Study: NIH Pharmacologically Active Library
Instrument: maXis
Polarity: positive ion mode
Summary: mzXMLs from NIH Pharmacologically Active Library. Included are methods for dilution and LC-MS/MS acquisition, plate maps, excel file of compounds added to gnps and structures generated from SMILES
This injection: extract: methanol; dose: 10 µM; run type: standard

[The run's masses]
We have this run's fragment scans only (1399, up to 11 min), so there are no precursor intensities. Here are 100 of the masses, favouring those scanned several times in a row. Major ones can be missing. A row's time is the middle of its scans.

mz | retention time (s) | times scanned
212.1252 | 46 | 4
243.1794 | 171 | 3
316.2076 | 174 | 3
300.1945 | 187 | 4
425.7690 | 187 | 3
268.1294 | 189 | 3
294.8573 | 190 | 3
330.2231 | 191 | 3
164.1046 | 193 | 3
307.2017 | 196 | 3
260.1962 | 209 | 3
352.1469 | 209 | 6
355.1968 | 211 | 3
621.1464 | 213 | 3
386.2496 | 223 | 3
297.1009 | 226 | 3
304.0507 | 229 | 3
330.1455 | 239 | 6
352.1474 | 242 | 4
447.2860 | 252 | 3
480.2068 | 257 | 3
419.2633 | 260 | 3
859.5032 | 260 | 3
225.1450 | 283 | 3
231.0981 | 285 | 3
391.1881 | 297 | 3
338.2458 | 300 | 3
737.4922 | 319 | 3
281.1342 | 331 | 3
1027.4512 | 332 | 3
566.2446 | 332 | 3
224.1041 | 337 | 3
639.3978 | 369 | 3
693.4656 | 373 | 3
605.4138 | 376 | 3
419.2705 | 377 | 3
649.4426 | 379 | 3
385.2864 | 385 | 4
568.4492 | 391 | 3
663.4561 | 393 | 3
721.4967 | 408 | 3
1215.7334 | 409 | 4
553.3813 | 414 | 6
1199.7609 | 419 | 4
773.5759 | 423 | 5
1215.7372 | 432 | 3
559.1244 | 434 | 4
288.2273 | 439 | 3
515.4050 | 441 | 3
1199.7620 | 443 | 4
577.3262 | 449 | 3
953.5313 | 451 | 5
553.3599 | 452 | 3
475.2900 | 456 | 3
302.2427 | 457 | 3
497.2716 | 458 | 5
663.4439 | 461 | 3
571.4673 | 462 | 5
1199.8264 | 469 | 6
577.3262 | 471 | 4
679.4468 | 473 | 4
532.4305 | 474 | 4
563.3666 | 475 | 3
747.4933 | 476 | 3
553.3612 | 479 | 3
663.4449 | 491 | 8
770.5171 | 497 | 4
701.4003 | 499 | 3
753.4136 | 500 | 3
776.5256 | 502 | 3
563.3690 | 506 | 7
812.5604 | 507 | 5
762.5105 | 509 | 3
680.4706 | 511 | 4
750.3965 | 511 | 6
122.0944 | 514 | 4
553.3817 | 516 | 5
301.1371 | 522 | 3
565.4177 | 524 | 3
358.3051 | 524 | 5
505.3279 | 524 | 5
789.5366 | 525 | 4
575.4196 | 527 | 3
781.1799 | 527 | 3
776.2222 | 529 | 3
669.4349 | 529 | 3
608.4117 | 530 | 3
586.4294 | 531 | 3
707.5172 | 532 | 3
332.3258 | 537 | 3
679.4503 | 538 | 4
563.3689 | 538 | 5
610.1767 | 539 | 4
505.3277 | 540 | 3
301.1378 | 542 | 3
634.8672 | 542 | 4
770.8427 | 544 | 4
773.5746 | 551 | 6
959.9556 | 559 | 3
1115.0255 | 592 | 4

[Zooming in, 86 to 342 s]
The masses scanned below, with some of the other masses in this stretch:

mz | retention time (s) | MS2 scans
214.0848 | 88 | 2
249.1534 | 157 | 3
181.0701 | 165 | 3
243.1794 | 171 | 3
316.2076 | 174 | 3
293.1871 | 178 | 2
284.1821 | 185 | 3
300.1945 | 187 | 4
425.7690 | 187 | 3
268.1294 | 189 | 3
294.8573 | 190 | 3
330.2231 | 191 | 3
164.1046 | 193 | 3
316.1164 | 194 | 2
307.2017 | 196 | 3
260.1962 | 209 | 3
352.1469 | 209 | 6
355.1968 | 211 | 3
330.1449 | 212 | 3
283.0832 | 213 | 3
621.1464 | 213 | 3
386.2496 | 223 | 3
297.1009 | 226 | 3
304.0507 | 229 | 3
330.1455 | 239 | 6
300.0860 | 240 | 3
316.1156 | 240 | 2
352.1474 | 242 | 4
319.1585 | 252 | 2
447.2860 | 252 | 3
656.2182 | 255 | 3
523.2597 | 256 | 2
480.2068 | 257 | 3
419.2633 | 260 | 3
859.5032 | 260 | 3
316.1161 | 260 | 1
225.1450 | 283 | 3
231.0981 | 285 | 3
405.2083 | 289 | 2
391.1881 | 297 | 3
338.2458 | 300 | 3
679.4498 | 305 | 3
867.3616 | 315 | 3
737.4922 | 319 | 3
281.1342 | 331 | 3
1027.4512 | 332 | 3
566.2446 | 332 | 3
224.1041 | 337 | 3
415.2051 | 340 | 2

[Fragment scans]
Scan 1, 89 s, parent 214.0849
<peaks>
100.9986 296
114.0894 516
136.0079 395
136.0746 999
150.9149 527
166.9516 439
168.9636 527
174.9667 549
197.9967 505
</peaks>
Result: Best ion formula, uncertain: C11H13NNaO2+. This ion alone may not settle the call. Much of the strong signal is not assigned to this ion.

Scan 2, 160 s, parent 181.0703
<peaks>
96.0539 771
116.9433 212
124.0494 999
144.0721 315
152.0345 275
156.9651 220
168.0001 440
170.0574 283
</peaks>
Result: [M+H]+ of C7H8N4O2; best candidate, uncertain: Theophylline, Cn1c(=O)c2[nH]cnc2n(C)c1=O. Estimated probability 0.61.
Peak formulas, by exact mass: 96.0539: C4H6N3+ | 124.0494: C5H6N3O+

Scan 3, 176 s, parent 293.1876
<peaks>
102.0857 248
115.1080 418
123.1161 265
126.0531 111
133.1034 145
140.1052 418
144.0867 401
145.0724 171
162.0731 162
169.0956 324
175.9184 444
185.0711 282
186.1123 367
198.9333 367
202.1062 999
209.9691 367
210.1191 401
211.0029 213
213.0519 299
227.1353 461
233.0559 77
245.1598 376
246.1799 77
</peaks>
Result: Best ion formula, uncertain: C16H25N2O3+. This scan alone may not settle the call. Much of the strong signal is not assigned to this ion.

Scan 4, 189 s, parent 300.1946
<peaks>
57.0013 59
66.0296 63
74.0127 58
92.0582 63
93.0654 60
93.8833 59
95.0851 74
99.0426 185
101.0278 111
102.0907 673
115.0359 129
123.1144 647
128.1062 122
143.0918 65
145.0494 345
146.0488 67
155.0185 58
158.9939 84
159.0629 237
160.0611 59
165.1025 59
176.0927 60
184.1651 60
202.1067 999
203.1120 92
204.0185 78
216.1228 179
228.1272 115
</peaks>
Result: Probably not a sample metabolite as such: magnesium adduct ion, MgC12H31NO4Na+. Estimated probability 0.56.

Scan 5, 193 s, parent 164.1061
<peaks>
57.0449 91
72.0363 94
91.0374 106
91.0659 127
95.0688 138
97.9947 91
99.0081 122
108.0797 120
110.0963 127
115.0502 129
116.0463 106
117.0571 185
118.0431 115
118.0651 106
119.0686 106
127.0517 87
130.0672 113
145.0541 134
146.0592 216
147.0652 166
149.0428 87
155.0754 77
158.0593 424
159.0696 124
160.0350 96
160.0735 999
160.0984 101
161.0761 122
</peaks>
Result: Best ion formula, uncertain: C10H14NO+. This scan alone may not settle the call. Much of the strong signal is not assigned to this ion.

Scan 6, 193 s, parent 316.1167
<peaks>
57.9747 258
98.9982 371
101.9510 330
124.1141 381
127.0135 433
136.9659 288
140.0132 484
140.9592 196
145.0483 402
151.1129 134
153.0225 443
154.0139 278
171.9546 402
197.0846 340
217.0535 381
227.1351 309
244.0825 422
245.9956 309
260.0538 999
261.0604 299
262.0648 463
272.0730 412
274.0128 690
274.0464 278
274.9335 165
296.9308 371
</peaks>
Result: Best ion formula, uncertain: C19H19NNaS+. This ion alone may not settle the call. Much of the strong signal is not assigned to this ion.

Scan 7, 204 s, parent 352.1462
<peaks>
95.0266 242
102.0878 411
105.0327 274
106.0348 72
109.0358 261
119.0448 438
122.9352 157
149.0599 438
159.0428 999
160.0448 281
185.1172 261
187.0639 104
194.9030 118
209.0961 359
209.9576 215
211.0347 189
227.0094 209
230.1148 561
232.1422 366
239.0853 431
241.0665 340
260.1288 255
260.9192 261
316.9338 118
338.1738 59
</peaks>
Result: Best ion formula, uncertain: C20H24ClNNaO+. This ion alone may not settle the call.

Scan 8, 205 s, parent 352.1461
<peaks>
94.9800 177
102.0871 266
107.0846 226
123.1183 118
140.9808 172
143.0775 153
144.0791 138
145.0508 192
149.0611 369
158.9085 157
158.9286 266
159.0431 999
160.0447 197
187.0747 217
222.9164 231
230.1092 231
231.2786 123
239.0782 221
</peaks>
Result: Tentatively cloperastine, Clc1ccc(C(OCCN2CCCCC2)c2ccccc2)cc1 or a related isomer (C20H24ClNO, [M+Na]+). This ion alone may not settle the call. Estimated probability 0.62.
Peak formulas, by exact mass: 123.1183: C9H15+

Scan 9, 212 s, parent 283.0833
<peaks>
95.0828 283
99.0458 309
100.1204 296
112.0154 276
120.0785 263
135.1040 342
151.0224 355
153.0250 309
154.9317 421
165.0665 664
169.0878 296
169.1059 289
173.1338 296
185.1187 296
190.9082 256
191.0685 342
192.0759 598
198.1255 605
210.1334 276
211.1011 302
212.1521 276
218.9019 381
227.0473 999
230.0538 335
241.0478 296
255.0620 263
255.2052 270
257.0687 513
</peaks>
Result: Best ion formula, uncertain: C12H12N4NaO3+. This ion alone may not settle the call.

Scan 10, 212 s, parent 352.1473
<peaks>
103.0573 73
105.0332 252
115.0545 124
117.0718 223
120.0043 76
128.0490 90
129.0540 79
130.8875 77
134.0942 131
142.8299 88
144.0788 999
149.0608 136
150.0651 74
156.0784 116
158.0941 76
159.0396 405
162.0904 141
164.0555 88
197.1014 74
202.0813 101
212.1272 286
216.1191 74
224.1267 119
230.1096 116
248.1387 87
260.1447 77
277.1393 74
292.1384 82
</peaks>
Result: [M+Na]+ of C20H24ClNO; best candidate, uncertain: cloperastine, Clc1ccc(C(OCCN2CCCCC2)c2ccccc2)cc1. This ion alone may not settle the call. Estimated probability 0.51.
Peak formulas, by exact mass: 105.0332: C7H5O+ | 115.0545: C9H7+ | 128.0490: C9H6N+ | 162.0904: C10H12NO+ | 248.1387: C16H19NNa+

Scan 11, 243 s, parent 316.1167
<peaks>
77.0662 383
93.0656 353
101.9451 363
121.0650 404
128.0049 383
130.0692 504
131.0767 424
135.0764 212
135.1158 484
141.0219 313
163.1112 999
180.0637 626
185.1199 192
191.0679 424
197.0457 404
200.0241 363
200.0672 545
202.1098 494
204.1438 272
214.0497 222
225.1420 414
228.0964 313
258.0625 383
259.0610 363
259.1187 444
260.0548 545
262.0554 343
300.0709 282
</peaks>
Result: Best ion formula, uncertain: C19H19NNaS+. This ion alone may not settle the call. Much of the strong signal is not assigned to this ion.

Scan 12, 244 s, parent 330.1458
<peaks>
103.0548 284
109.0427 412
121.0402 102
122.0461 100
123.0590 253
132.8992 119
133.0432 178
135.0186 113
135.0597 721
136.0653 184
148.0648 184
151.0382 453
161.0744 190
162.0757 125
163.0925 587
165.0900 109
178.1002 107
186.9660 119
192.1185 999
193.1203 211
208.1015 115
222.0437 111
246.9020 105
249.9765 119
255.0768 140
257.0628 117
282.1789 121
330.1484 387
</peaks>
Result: [M+H]+ of C19H20FNO3; best candidate, uncertain: Paroxetine, Fc1ccc(C2CCNCC2COc2ccc3c(c2)OCO3)cc1. Estimated probability 0.58. Class: Piperidines.
Candidates for C19H20FNO3 [M+H]+, with the chance of each: Paroxetine, Fc1ccc(C2CCNCC2COc2ccc3c(c2)OCO3)cc1 0.58 | none of these 0.42
Peak formulas, by exact mass: 109.0427: C7H6F+ | 123.0590: C8H8F+ | 133.0432: C9H6F+ | 135.0597: C9H8F+ | 151.0382: C8H7O3+ | 161.0744: C11H10F+ | 163.0925: C11H12F+ | 192.1185: C12H15FN+ | 257.0628: C15H10FO3+ | 330.1484: C19H21FNO3+ (precursor)

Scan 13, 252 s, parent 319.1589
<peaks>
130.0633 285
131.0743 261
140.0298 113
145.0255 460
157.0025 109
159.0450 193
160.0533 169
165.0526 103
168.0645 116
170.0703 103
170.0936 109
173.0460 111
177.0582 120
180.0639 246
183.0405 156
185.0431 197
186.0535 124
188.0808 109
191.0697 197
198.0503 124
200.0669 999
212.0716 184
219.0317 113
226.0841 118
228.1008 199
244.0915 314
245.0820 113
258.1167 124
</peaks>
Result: [M+H]+ of C15H21F3N2O2; best candidate, uncertain: Fluvoxamine, COCCCCC(=NOCCN)c1ccc(C(F)(F)F)cc1. Estimated probability 0.58.
Candidates for C15H21F3N2O2 [M+H]+, with the chance of each: Fluvoxamine, COCCCCC(=NOCCN)c1ccc(C(F)(F)F)cc1 0.58 | none of these 0.42
Peak formulas, by exact mass: 130.0633: C9H8N+ | 145.0255: C7H4F3+ | 159.0450: C10H7O2+ | 160.0533: C10H7FN+ | 165.0526: C7H8F3O+ | 168.0645: C6H9F3NO+ | 180.0639: C7H9F3NO+ | 186.0535: C9H7F3N+ | 200.0669: C10H9F3N+ | 226.0841: C12H11F3N+ | 228.1008: C12H13F3N+ | 244.0915: C12H13F3NO+

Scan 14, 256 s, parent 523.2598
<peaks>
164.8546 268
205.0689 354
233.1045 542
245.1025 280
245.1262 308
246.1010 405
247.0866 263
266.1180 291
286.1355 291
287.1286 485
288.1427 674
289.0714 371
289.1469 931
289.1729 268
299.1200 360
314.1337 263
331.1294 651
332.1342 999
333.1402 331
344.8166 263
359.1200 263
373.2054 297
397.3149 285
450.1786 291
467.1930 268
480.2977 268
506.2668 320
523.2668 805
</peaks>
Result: Tentatively COc1cc2nc(N3CCN(C(=O)OCc4ccccc4)C(C(=O)NC(C)(C)C)C3)nc(N)c2cc1OC or a related isomer (C27H34N6O5, [M+H]+). Estimated probability 0.58.
Candidates for C27H34N6O5 [M+H]+, with the chance of each: COc1cc2nc(N3CCN(C(=O)OCc4ccccc4)C(C(=O)NC(C)(C)C)C3)nc(N)c2cc1OC 0.34 | none of these 0.66
Peak formulas, by exact mass: 245.1025: C12H13N4O2+ | 246.1010: C16H12N3+ | 247.0866: C16H11N2O+ | 266.1180: C17H16NO2+ | 286.1355: C19H16N3+ | 288.1427: C14H18N5O2+ | 289.0714: C16H9N4O2+ | 299.1200: C20H15N2O+ | 332.1342: C15H18N5O4+ | 373.2054: C23H25N4O+ | 450.1786: C23H24N5O5+ | 523.2668: C27H35N6O5+ (precursor)

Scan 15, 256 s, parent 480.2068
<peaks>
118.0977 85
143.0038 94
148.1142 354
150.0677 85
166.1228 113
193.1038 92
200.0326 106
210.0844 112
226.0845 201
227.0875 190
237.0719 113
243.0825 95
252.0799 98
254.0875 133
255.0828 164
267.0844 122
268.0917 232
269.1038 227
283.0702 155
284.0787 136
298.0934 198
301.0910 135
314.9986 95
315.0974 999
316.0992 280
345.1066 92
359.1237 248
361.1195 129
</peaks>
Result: [M+H]+ of C26H29N3O6; best candidate, uncertain: Nicardipine, COC(=O)C1=C(C)NC(C)=C(C(=O)OCCN(C)Cc2ccccc2)C1c1cccc([N+](=O)[O-])c1. Estimated probability 0.58.
Candidates for C26H29N3O6 [M+H]+, with the chance of each: Nicardipine, COC(=O)C1=C(C)NC(C)=C(C(=O)OCCN(C)Cc2ccccc2)C1c1cccc([N+](=O)[O-])c1 0.58 | none of these 0.42
Peak formulas, by exact mass: 118.0977: C4H12N3O+ | 166.1228: C10H16NO+ | 200.0326: C11H6NO3+ | 226.0845: C14H12NO2+ | 227.0875: C18H11+ | 243.0825: C18H11O+ | 252.0799: C19H10N+ | 255.0828: C12H15O6+ | 267.0844: C13H15O6+ | 268.0917: C11H14N3O5+ | 283.0702: C15H11N2O4+ | 345.1066: C17H17N2O6+ | 361.1195: C21H17N2O4+

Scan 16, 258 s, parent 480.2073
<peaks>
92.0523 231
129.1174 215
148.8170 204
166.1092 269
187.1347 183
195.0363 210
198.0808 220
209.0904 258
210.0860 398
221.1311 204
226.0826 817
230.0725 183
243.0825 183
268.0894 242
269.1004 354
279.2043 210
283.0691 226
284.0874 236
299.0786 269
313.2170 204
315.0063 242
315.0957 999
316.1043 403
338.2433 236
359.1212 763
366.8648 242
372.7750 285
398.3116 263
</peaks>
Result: [M+H]+ of C26H29N3O6; best candidate, uncertain: Nicardipine, COC(=O)C1=C(C)NC(C)=C(C(=O)OCCN(C)Cc2ccccc2)C1c1cccc([N+](=O)[O-])c1. Estimated probability 0.58.
Candidates for C26H29N3O6 [M+H]+, with the chance of each: Nicardipine, COC(=O)C1=C(C)NC(C)=C(C(=O)OCCN(C)Cc2ccccc2)C1c1cccc([N+](=O)[O-])c1 0.58 | none of these 0.42
Peak formulas, by exact mass: 209.0904: C10H13N2O3+ | 210.0860: C9H12N3O3+ | 221.1311: C17H17+ | 226.0826: C9H12N3O4+ | 230.0725: C15H8N3+ | 243.0825: C18H11O+ | 268.0894: C11H14N3O5+ | 269.1004: C13H17O6+ | 283.0691: C15H11N2O4+ | 284.0874: C11H14N3O6+ | 315.0957: C16H15N2O5+ | 359.1212: C18H19N2O6+

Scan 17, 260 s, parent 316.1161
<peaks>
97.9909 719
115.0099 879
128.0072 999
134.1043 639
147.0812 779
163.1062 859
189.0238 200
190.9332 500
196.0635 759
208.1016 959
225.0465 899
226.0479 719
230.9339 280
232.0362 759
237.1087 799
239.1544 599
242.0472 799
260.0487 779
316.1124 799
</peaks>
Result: Best ion formula, uncertain: C19H19NNaS+. This ion alone may not settle the call. Much of the strong signal is not assigned to this ion.

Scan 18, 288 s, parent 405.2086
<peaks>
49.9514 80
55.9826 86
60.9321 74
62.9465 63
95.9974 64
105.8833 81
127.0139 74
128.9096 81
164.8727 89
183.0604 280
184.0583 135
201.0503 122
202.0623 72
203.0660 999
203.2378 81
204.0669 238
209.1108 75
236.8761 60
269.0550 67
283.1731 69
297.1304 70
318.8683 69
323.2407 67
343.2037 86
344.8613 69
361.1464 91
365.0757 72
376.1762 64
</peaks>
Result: [M+H]+ of C26H26F2N2; best candidate, uncertain: flunarizine, Fc1ccc(C(c2ccc(F)cc2)N2CCN(CC=Cc3ccccc3)CC2)cc1. Estimated probability 0.58.
Candidates for C26H26F2N2 [M+H]+, with the chance of each: flunarizine, Fc1ccc(C(c2ccc(F)cc2)N2CCN(CC=Cc3ccccc3)CC2)cc1 0.58 | none of these 0.42
Peak formulas, by exact mass: 183.0604: C13H8F+ | 201.0503: C13H7F2+ | 202.0623: C15H8N+ | 203.0660: C13H9F2+ | 209.1108: C13H15F2+ | 361.1464: C23H19F2N2+

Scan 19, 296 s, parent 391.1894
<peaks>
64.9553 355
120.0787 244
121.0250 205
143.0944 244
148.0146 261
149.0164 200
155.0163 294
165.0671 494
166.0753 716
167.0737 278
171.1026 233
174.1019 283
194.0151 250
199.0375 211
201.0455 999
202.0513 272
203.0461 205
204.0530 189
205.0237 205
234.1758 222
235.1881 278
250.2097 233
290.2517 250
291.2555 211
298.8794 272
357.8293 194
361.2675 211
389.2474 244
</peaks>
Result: Tentatively Meclizine, Cc1cccc(CN2CCN(C(c3ccccc3)c3ccc(Cl)cc3)CC2)c1 or a related isomer (C25H27ClN2, [M+H]+). Much of the strong signal is not assigned to this ion.

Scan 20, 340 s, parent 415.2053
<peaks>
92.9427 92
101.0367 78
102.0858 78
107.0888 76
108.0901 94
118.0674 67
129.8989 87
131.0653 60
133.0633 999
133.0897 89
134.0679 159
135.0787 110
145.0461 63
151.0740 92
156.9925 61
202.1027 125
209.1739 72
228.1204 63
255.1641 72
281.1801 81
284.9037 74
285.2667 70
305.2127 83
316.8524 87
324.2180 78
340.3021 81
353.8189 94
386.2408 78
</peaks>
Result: Best ion formula, uncertain: C26H27N2O3+. This scan alone may not settle the call. Estimated probability 0.68.
Peak formulas, by exact mass: 101.0367: C8H5+ | 133.0633: C9H9O+ | 135.0787: C9H11O+ | 151.0740: C9H11O2+

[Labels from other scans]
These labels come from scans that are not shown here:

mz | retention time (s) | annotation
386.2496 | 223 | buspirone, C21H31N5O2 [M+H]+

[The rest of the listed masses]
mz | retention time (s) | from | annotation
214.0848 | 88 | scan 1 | tentatively C11H13NNaO2+ (the spectrum may be mixed)
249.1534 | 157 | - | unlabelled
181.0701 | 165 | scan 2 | tentatively Theophylline, C7H8N4O2 [M+H]+
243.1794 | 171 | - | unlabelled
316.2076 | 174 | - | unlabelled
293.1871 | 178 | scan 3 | tentatively C16H25N2O3+ (the spectrum may be mixed)
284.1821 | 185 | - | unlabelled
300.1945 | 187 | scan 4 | probably a magnesium adduct ion
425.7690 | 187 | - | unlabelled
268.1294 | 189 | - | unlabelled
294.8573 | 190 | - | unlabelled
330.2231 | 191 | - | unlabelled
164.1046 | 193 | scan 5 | tentatively C10H14NO+ (the spectrum may be mixed)
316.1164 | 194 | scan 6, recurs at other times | tentatively C19H19NNaS+ (the spectrum may be mixed) (perhaps background, or a peak's tail)
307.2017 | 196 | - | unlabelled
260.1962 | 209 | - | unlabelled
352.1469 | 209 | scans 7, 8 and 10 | tentatively cloperastine or an isomer, C20H24ClNO [M+Na]+
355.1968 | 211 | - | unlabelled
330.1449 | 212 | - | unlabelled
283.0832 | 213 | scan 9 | tentatively C12H12N4NaO3+
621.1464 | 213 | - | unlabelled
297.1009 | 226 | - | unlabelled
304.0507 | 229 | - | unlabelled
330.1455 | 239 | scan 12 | tentatively Paroxetine, C19H20FNO3 [M+H]+
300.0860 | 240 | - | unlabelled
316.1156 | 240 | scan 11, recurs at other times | tentatively C19H19NNaS+ (the spectrum may be mixed) (perhaps background, or a peak's tail)
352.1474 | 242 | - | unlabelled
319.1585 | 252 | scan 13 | tentatively Fluvoxamine, C15H21F3N2O2 [M+H]+
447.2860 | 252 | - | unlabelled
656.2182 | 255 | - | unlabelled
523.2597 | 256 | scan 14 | tentatively COc1cc2nc(N3CCN(C(=O)OCc4ccccc4)C(C(=O)NC(C)(C)C)C3)nc(N)c2cc1OC or an isomer, C27H34N6O5 [M+H]+
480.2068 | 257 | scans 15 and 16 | tentatively Nicardipine, C26H29N3O6 [M+H]+
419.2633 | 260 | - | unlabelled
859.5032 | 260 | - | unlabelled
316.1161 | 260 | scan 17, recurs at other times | tentatively C19H19NNaS+ (the spectrum may be mixed) (perhaps background, or a peak's tail)
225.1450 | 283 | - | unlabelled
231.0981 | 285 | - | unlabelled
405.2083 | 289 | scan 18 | tentatively flunarizine, C26H26F2N2 [M+H]+
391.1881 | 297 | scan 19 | tentatively Meclizine or an isomer, C25H27ClN2 [M+H]+ (the spectrum may be mixed)
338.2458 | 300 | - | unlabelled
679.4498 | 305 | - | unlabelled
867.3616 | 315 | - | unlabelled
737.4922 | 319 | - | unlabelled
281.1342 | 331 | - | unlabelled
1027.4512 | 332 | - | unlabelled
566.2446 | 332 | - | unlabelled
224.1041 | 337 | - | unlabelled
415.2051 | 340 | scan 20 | tentatively C26H27N2O3+